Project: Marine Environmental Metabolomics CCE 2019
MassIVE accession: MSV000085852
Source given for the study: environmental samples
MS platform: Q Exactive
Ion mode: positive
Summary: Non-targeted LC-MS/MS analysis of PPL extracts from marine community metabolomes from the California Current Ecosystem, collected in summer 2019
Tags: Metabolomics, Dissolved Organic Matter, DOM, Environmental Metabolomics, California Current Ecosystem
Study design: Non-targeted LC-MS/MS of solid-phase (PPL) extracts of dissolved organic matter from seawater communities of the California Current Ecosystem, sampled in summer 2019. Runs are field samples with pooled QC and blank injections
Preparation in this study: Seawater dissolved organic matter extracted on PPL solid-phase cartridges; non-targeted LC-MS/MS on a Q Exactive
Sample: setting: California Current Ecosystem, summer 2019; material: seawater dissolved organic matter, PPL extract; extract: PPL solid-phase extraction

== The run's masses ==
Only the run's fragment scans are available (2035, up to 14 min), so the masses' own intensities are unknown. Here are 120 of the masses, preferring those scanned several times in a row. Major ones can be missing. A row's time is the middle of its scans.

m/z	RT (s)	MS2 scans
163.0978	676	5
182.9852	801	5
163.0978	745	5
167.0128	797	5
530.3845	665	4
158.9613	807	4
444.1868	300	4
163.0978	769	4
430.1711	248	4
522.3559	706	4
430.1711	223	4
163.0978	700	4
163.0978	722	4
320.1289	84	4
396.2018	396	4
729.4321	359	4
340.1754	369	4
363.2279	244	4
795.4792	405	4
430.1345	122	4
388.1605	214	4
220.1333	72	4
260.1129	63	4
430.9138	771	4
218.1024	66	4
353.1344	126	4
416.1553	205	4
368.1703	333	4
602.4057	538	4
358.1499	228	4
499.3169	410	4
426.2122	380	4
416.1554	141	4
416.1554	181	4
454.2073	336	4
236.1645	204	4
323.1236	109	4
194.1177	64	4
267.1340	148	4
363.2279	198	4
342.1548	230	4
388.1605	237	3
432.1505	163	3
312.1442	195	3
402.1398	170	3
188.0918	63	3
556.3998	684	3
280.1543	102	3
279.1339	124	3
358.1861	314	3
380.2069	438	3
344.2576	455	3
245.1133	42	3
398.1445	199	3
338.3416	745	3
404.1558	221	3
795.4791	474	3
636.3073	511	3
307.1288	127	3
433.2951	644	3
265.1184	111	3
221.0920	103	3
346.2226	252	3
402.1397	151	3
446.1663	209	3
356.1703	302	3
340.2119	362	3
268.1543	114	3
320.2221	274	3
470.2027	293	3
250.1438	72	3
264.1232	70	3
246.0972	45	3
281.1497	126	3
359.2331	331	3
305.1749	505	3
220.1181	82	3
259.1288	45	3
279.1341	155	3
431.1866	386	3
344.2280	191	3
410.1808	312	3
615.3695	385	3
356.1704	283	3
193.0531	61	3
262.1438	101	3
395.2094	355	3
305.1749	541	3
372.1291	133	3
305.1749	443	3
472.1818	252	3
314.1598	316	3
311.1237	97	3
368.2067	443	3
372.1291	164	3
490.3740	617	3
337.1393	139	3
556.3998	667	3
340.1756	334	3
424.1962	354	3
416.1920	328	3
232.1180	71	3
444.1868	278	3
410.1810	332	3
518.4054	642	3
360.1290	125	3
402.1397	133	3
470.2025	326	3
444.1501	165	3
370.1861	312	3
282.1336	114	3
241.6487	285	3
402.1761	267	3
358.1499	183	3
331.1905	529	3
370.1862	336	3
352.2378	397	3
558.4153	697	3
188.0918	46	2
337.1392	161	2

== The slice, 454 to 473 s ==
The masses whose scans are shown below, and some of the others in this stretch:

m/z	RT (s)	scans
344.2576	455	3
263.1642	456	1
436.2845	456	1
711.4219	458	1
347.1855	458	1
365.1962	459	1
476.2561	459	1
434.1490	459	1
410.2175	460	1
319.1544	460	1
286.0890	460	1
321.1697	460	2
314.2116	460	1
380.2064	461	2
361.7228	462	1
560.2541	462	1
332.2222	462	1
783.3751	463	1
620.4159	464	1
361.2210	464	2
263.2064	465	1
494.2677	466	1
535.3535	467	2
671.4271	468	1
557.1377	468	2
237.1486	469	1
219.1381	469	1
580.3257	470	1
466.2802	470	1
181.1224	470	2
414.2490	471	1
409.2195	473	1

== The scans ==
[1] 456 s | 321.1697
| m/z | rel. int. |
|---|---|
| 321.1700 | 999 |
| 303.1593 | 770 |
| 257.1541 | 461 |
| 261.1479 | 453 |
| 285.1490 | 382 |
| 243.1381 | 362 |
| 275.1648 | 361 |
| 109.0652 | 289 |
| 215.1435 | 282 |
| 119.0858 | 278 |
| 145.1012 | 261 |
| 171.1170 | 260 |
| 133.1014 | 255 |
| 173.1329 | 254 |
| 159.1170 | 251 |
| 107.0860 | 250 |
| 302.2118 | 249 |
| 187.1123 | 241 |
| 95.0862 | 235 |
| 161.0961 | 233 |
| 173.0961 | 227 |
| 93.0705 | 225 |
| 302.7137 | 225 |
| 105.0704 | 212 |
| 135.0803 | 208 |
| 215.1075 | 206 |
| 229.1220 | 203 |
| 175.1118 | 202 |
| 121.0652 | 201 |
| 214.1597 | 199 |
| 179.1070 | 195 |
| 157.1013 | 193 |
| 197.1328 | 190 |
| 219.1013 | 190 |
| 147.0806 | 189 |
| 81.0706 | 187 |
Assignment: C18H25O5+; most likely C18H24O5 as [M+H]+. No structure assigned. (p = 0.84).
Assigned peaks:
- 321.1700 C18H25O5+ (precursor)
- 303.1593 C18H23O4+ (H2O lost)
- 285.1490 C18H21O3+ (2 H2O lost)
- 275.1648 C17H23O3+ (CH2O2 lost)
- 257.1541 C17H21O2+ (CH2O2 + H2O lost)
- 243.1381 C16H19O2+ (C2H6O3 lost)
- 215.1435 C15H19O+ (C3H6O4 lost)
- 215.1075 C14H15O2+ (C4H10O3 lost)
- 197.1328 C15H17+ (C3H8O5 lost)
- 187.1123 C13H15O+ (C5H10O4 lost)
- 179.1070 C11H15O2+ (C7H10O3 lost)
- 175.1118 C12H15O+ (C6H10O4 lost)
- 173.1329 C13H17+ (C5H8O5 lost)
- 173.0961 C12H13O+ (C6H12O4 lost)
- 171.1170 C13H15+ (C5H10O5 lost)
- 161.0961 C11H13O+ (C7H12O4 lost)
- 159.1170 C12H15+ (C6H10O5 lost)
- 157.1013 C12H13+ (C6H12O5 lost)
- 147.0806 C10H11O+ (C8H14O4 lost)
- 135.0803 C9H11O+ (C9H14O4 lost)
- 133.1014 C10H13+ (C8H12O5 lost)
- 121.0652 C8H9O+
- 119.0858 C9H11+
- 109.0652 C7H9O+
- 107.0860 C8H11+
- 105.0704 C8H9+
- 95.0862 C7H11+
- 93.0705 C7H9+
- 81.0706 C6H9+

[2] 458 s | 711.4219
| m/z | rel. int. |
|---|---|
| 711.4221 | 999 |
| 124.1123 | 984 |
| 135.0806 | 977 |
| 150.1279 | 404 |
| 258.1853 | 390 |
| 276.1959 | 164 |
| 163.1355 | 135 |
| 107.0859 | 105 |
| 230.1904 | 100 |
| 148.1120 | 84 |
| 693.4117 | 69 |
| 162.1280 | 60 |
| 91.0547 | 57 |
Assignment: Fragments with one fitting formula: 162.1280 C11H16N+, 150.1279 C10H16N+, 135.0806 C9H11O+, 124.1123 C8H14N+, 107.0859 C8H11+, 91.0547 C7H7+.

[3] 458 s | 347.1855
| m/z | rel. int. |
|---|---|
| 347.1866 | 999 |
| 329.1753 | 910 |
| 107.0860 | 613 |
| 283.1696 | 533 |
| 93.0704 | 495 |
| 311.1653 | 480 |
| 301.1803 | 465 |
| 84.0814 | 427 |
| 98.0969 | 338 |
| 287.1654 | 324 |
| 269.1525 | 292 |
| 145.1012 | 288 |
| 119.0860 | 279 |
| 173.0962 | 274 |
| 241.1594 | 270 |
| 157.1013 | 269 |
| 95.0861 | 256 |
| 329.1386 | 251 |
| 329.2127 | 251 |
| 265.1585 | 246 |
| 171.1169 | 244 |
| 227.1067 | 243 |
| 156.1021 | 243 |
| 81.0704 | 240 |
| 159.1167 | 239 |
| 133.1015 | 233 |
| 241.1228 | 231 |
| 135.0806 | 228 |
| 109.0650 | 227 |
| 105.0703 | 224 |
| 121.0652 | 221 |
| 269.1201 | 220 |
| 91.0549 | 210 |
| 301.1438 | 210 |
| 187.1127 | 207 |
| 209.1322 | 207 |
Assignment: Neutral losses: H2O to 329.1753, 2 H2O to 311.1653, CH2O2 to 301.1803, CH2O2 + H2O to 283.1696. Fragments with one fitting formula: 173.0962 C12H13O+, 171.1169 C13H15+, 157.1013 C12H13+, 156.1021 C8H14NO2+, 135.0806 C9H11O+, 133.1015 C10H13+, 121.0652 C8H9O+, 119.0860 C9H11+, 109.0650 C7H9O+, 107.0860 C8H11+, 105.0703 C8H9+, 98.0969 C6H12N+, 95.0861 C7H11+, 93.0704 C7H9+, 91.0549 C7H7+, 84.0814 C5H10N+, 81.0704 C6H9+.

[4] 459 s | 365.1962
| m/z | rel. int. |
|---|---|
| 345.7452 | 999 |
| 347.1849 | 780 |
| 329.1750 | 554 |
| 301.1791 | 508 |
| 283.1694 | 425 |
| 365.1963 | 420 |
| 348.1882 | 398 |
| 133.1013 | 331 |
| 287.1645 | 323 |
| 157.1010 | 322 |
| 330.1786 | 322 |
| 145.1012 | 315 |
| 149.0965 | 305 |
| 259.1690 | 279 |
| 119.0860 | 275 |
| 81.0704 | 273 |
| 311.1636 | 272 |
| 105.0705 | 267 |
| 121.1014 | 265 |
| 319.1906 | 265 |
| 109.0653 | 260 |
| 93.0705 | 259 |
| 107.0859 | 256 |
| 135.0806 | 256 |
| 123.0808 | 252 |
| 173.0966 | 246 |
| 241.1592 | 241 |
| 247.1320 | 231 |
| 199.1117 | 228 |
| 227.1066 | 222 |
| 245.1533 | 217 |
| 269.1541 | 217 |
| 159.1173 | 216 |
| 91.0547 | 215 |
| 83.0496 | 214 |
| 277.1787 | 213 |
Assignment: C20H29O6+; most likely C20H28O6 as [M+H]+. No structure assigned. (p = 0.94).
Assigned peaks:
- 365.1963 C20H29O6+ (precursor)
- 329.1750 C20H25O4+ (2 H2O lost)
- 319.1906 C19H27O4+ (CH2O2 lost)
- 287.1645 C18H23O3+ (C2H6O3 lost)
- 283.1694 C19H23O2+
- 269.1541 C18H21O2+
- 241.1592 C17H21O+ (C3H8O5 lost)
- 199.1117 C14H15O+ (C6H14O5 lost)
- 173.0966 C12H13O+ (C8H16O5 lost)
- 159.1173 C12H15+
- 157.1010 C12H13+
- 149.0965 C10H13O+
- 135.0806 C9H11O+
- 133.1013 C10H13+
- 123.0808 C8H11O+
- 121.1014 C9H13+
- 119.0860 C9H11+
- 109.0653 C7H9O+
- 107.0859 C8H11+
- 105.0705 C8H9+
- 93.0705 C7H9+
- 91.0547 C7H7+
- 83.0496 C5H7O+
- 81.0704 C6H9+

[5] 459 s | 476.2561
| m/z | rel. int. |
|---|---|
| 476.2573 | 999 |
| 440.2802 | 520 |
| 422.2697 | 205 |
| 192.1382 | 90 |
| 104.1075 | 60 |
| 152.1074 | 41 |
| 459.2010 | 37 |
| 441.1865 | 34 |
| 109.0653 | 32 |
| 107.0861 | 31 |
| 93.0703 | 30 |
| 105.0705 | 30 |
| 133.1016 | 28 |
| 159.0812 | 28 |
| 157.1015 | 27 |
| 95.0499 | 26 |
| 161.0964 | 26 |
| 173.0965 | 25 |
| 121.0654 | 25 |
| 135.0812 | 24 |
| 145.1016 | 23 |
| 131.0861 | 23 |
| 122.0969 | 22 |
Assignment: Neutral losses: HCl to 440.2802. Fragments with one fitting formula: 157.1015 C12H13+, 152.1074 C9H14NO+, 133.1016 C10H13+, 109.0653 C7H9O+, 107.0861 C8H11+, 105.0705 C8H9+, 104.1075 C5H14NO+, 95.0499 C6H7O+, 93.0703 C7H9+.

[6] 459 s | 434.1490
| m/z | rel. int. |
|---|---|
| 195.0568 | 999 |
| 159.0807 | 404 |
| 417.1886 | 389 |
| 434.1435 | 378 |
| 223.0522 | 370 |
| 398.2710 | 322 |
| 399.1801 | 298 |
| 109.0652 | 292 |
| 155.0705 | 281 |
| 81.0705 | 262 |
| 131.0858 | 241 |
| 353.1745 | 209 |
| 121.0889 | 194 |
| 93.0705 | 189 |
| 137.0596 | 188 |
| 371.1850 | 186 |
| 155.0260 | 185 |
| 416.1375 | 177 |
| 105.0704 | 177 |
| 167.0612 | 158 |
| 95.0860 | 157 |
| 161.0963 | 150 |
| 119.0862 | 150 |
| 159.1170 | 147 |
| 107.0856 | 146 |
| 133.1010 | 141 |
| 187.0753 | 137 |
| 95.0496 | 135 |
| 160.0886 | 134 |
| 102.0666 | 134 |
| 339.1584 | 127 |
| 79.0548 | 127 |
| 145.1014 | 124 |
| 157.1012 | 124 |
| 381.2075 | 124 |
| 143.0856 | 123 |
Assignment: Fragments with one fitting formula: 167.0612 C11H7N2+, 161.0963 C11H13O+, 159.1170 C12H15+, 159.0807 C11H11O+, 157.1012 C12H13+, 155.0705 C8H11O3+, 143.0856 C11H11+, 131.0858 C10H11+, 119.0862 C9H11+, 109.0652 C7H9O+, 107.0856 C8H11+, 105.0704 C8H9+, 102.0666 C3H8N3O+, 95.0860 C7H11+, 95.0496 C6H7O+, 93.0705 C7H9+, 81.0705 C6H9+, 79.0548 C6H7+.

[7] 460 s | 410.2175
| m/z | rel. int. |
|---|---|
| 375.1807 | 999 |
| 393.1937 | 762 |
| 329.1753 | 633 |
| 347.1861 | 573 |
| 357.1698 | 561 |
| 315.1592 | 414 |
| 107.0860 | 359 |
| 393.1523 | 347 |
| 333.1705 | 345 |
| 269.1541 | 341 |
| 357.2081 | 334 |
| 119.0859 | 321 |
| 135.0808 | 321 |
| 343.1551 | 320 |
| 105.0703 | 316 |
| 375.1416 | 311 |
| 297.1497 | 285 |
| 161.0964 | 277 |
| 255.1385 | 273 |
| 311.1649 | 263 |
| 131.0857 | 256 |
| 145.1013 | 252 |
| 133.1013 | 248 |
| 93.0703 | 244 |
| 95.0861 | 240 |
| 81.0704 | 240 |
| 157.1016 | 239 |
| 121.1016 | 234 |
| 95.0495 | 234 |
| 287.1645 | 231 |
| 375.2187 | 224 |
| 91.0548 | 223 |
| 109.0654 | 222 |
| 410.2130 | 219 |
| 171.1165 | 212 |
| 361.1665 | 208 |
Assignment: C21H32NO7+; most likely C21H28O7 as [M+NH4]+. No structure assigned. (p = 0.97).
Assigned peaks:
- 375.1807 C21H27O6+ (H2O + NH3 lost)
- 361.1665 C20H25O6+
- 357.1698 C21H25O5+ (2 H2O + NH3 lost)
- 347.1861 C20H27O5+ (CH5NO2 lost)
- 343.1551 C20H23O5+
- 333.1705 C19H25O5+ (C2H7NO2 lost)
- 329.1753 C20H25O4+
- 315.1592 C19H23O4+
- 311.1649 C20H23O3+
- 297.1497 C19H21O3+
- 287.1645 C18H23O3+ (C3H9NO4 lost)
- 269.1541 C18H21O2+
- 171.1165 C13H15+
- 161.0964 C11H13O+
- 157.1016 C12H13+
- 135.0808 C9H11O+
- 133.1013 C10H13+
- 131.0857 C10H11+
- 121.1016 C9H13+
- 119.0859 C9H11+
- 109.0654 C7H9O+
- 107.0860 C8H11+
- 105.0703 C8H9+
- 95.0861 C7H11+
- 95.0495 C6H7O+
- 93.0703 C7H9+
- 91.0548 C7H7+
- 81.0704 C6H9+

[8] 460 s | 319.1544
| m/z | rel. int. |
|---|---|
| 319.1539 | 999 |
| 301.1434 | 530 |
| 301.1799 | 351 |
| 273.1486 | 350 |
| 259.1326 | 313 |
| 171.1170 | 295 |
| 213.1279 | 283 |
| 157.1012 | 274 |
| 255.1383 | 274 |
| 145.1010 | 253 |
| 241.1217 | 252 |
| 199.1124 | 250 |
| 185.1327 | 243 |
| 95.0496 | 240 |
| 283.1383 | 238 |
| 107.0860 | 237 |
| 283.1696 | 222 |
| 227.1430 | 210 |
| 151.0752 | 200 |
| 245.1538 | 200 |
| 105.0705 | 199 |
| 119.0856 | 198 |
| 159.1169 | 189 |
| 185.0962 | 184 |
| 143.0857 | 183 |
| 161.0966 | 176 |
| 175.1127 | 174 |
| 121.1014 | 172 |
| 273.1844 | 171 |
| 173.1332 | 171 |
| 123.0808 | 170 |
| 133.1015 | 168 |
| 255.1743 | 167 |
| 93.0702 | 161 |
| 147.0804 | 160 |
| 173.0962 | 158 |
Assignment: C18H23O5+; most likely C18H22O5 as [M+H]+. No structure assigned. (p = 0.86).
Assigned peaks:
- 319.1539 C18H23O5+ (precursor)
- 273.1486 C17H21O3+ (CH2O2 lost)
- 255.1383 C17H19O2+ (CH2O2 + H2O lost)
- 245.1538 C16H21O2+ (C2H2O3 lost)
- 227.1430 C16H19O+ (C2H4O4 lost)
- 213.1279 C15H17O+ (C3H6O4 lost)
- 199.1124 C14H15O+ (C4H8O4 lost)
- 185.1327 C14H17+ (C4H6O5 lost)
- 185.0962 C13H13O+ (C5H10O4 lost)
- 175.1127 C12H15O+ (C6H8O4 lost)
- 173.1332 C13H17+ (C5H6O5 lost)
- 173.0962 C12H13O+ (C6H10O4 lost)
- 171.1170 C13H15+ (C5H8O5 lost)
- 161.0966 C11H13O+ (C7H10O4 lost)
- 159.1169 C12H15+ (C6H8O5 lost)
- 157.1012 C12H13+ (C6H10O5 lost)
- 151.0752 C9H11O2+ (C9H12O3 lost)
- 147.0804 C10H11O+ (C8H12O4 lost)
- 143.0857 C11H11+ (C7H12O5 lost)
- 133.1015 C10H13+ (C8H10O5 lost)
- 123.0808 C8H11O+ (C10H12O4 lost)
- 121.1014 C9H13+ (C9H10O5 lost)
- 119.0856 C9H11+
- 107.0860 C8H11+
- 105.0705 C8H9+
- 95.0496 C6H7O+
- 93.0702 C7H9+

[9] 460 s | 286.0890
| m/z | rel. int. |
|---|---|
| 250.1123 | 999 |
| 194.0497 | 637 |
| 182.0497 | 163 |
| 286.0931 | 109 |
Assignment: C11H17ClN5S+; most likely C11H16ClN5S as [M+H]+. No structure assigned. (p = 0.74).
Assigned peaks:
- 286.0931 C11H17ClN5S+ (precursor)
- 250.1123 C11H16N5S+ (HCl lost)
- 194.0497 C7H8N5S+ (C4H9Cl lost)
- 182.0497 C6H8N5S+ (C5H9Cl lost)

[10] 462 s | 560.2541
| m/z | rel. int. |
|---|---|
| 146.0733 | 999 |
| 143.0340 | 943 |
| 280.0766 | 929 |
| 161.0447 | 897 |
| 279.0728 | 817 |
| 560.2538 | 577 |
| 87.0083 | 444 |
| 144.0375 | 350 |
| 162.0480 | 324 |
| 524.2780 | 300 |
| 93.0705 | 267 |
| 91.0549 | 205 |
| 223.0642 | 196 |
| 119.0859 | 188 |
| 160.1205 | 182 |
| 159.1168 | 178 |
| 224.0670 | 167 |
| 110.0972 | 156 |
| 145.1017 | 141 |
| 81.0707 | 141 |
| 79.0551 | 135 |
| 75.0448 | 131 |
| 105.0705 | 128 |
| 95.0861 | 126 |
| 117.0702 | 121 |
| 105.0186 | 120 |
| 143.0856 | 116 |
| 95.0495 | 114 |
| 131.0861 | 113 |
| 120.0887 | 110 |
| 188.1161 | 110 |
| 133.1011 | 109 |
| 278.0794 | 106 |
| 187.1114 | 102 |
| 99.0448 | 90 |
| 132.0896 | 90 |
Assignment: Neutral losses: HCl to 524.2780. Fragments with one fitting formula: 143.0856 C11H11+, 131.0861 C10H11+, 119.0859 C9H11+, 117.0702 C9H9+, 110.0972 C7H12N+, 105.0705 C8H9+, 105.0186 C3H5O4+, 99.0448 C5H7O2+, 95.0861 C7H11+, 95.0495 C6H7O+, 93.0705 C7H9+, 91.0549 C7H7+, 87.0083 C3H3O3+, 81.0707 C6H9+.

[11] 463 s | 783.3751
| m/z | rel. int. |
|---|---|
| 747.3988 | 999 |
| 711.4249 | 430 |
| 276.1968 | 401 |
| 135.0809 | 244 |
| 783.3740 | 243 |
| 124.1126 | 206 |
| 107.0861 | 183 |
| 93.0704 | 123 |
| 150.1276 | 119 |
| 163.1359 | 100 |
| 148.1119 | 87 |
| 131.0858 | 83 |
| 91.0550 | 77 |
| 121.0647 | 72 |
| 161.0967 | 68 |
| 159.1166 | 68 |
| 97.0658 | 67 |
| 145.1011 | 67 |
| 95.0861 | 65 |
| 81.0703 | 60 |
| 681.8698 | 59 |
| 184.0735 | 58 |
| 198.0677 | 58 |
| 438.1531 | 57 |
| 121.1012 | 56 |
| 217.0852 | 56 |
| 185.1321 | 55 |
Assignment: Fragments with one fitting formula: 135.0809 C9H11O+, 131.0858 C10H11+, 124.1126 C8H14N+, 121.1012 C9H13+, 107.0861 C8H11+, 95.0861 C7H11+, 93.0704 C7H9+, 91.0550 C7H7+, 81.0703 C6H9+.

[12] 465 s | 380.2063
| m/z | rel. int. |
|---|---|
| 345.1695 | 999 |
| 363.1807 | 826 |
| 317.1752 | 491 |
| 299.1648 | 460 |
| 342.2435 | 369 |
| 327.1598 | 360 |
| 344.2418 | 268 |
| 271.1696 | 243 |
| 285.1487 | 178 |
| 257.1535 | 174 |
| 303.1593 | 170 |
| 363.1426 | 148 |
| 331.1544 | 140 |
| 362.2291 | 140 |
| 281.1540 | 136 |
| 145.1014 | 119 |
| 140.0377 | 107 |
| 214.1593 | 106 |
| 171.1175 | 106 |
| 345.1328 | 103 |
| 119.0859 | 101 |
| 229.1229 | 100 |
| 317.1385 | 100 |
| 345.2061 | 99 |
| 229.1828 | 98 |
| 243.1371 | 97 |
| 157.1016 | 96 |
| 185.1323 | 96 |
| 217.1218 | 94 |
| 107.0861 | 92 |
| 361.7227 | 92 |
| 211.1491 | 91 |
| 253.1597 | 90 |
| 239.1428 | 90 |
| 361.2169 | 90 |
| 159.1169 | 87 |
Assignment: Neutral losses: NH3 to 363.1807, H2O + NH3 to 345.1695. Fragments with one fitting formula: 171.1175 C13H15+, 159.1169 C12H15+, 157.1016 C12H13+, 119.0859 C9H11+, 107.0861 C8H11+.

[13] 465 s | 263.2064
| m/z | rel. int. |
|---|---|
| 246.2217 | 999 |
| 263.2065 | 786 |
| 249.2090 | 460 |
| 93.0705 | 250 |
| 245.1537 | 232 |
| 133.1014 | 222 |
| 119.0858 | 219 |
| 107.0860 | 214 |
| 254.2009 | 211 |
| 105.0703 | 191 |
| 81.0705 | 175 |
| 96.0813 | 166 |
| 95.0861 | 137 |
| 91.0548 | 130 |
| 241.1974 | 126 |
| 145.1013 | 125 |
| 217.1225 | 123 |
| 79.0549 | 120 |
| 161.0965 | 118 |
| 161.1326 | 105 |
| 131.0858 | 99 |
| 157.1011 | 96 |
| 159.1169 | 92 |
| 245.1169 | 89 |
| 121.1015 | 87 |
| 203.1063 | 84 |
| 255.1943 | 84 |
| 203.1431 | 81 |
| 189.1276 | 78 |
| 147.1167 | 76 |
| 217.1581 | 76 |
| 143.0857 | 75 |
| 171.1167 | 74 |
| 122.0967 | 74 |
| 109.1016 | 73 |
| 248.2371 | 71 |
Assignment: Unassigned.

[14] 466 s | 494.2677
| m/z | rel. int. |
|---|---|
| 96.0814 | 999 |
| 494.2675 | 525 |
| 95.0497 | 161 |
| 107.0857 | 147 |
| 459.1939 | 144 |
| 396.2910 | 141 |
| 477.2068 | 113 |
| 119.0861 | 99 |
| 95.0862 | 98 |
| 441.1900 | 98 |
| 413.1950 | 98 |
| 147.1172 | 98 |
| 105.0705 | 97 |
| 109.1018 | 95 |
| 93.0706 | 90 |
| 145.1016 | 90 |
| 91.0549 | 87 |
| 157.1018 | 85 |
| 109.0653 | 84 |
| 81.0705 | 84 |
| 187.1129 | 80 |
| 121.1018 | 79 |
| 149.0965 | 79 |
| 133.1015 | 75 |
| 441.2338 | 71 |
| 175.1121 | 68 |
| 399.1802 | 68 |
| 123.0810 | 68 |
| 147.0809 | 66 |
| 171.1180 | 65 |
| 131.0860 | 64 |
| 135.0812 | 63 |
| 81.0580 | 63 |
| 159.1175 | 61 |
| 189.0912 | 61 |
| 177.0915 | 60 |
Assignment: Neutral losses: H3PO4 to 396.2910. Fragments with one fitting formula: 159.1175 C12H15+, 157.1018 C12H13+, 149.0965 C10H13O+, 147.1172 C11H15+, 135.0812 C9H11O+, 133.1015 C10H13+, 131.0860 C10H11+, 123.0810 C8H11O+, 121.1018 C9H13+, 119.0861 C9H11+, 109.1018 C8H13+, 109.0653 C7H9O+, 107.0857 C8H11+, 105.0705 C8H9+, 96.0814 C6H10N+, 95.0862 C7H11+, 95.0497 C6H7O+, 93.0706 C7H9+, 91.0549 C7H7+, 81.0705 C6H9+.

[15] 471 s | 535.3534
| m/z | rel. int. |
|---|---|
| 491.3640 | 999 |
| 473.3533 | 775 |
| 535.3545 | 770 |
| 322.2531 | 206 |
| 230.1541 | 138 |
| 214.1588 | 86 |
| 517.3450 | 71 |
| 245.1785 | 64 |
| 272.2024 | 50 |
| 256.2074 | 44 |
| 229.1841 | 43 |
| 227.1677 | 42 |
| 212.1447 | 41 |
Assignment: Best ion formula, uncertain: C33H47N2O4+. (p = 0.75).
Assigned peaks:
- 535.3545 C33H47N2O4+ (precursor)
- 517.3450 C33H45N2O3+ (H2O lost)
- 491.3640 C32H47N2O2+ (CO2 lost)
- 473.3533 C32H45N2O+ (CH2O3 lost)
- 322.2531 C23H32N+
- 272.2024 C18H26NO+
- 256.2074 C18H26N+
- 230.1541 C15H20NO+
- 214.1588 C15H20N+
- 212.1447 C15H18N+

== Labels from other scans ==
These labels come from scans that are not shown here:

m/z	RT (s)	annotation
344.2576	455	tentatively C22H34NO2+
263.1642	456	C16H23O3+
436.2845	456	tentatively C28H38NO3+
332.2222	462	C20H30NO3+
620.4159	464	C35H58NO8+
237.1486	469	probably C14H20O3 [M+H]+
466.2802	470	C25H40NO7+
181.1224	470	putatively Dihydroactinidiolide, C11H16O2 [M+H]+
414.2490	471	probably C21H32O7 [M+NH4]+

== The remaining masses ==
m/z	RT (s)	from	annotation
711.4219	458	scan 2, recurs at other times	unknown (perhaps background, or a peak's tail)
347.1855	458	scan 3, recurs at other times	unknown (perhaps background, or a peak's tail)
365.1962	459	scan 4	probably C20H28O6 [M+H]+
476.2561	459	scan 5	unknown
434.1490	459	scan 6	unknown
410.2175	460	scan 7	probably C21H28O7 [M+NH4]+
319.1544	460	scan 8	probably C18H22O5 [M+H]+
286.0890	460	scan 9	probably C11H16ClN5S [M+H]+
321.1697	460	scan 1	probably C18H24O5 [M+H]+
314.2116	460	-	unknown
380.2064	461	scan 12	unknown
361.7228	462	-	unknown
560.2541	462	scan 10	unknown
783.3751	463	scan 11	unknown
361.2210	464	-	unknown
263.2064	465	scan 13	unknown
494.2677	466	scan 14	unknown
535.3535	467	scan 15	tentatively C33H47N2O4+
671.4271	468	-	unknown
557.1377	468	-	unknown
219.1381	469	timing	probably [M+H-H2O]+ of the molecule that gives 237.1486 (C14H20O3)
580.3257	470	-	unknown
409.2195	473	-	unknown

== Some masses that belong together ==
- At 469 s, 2 masses probably come from one molecule, C14H20O3: 237.1486 [M+H]+ and 219.1381 [M+H-H2O]+.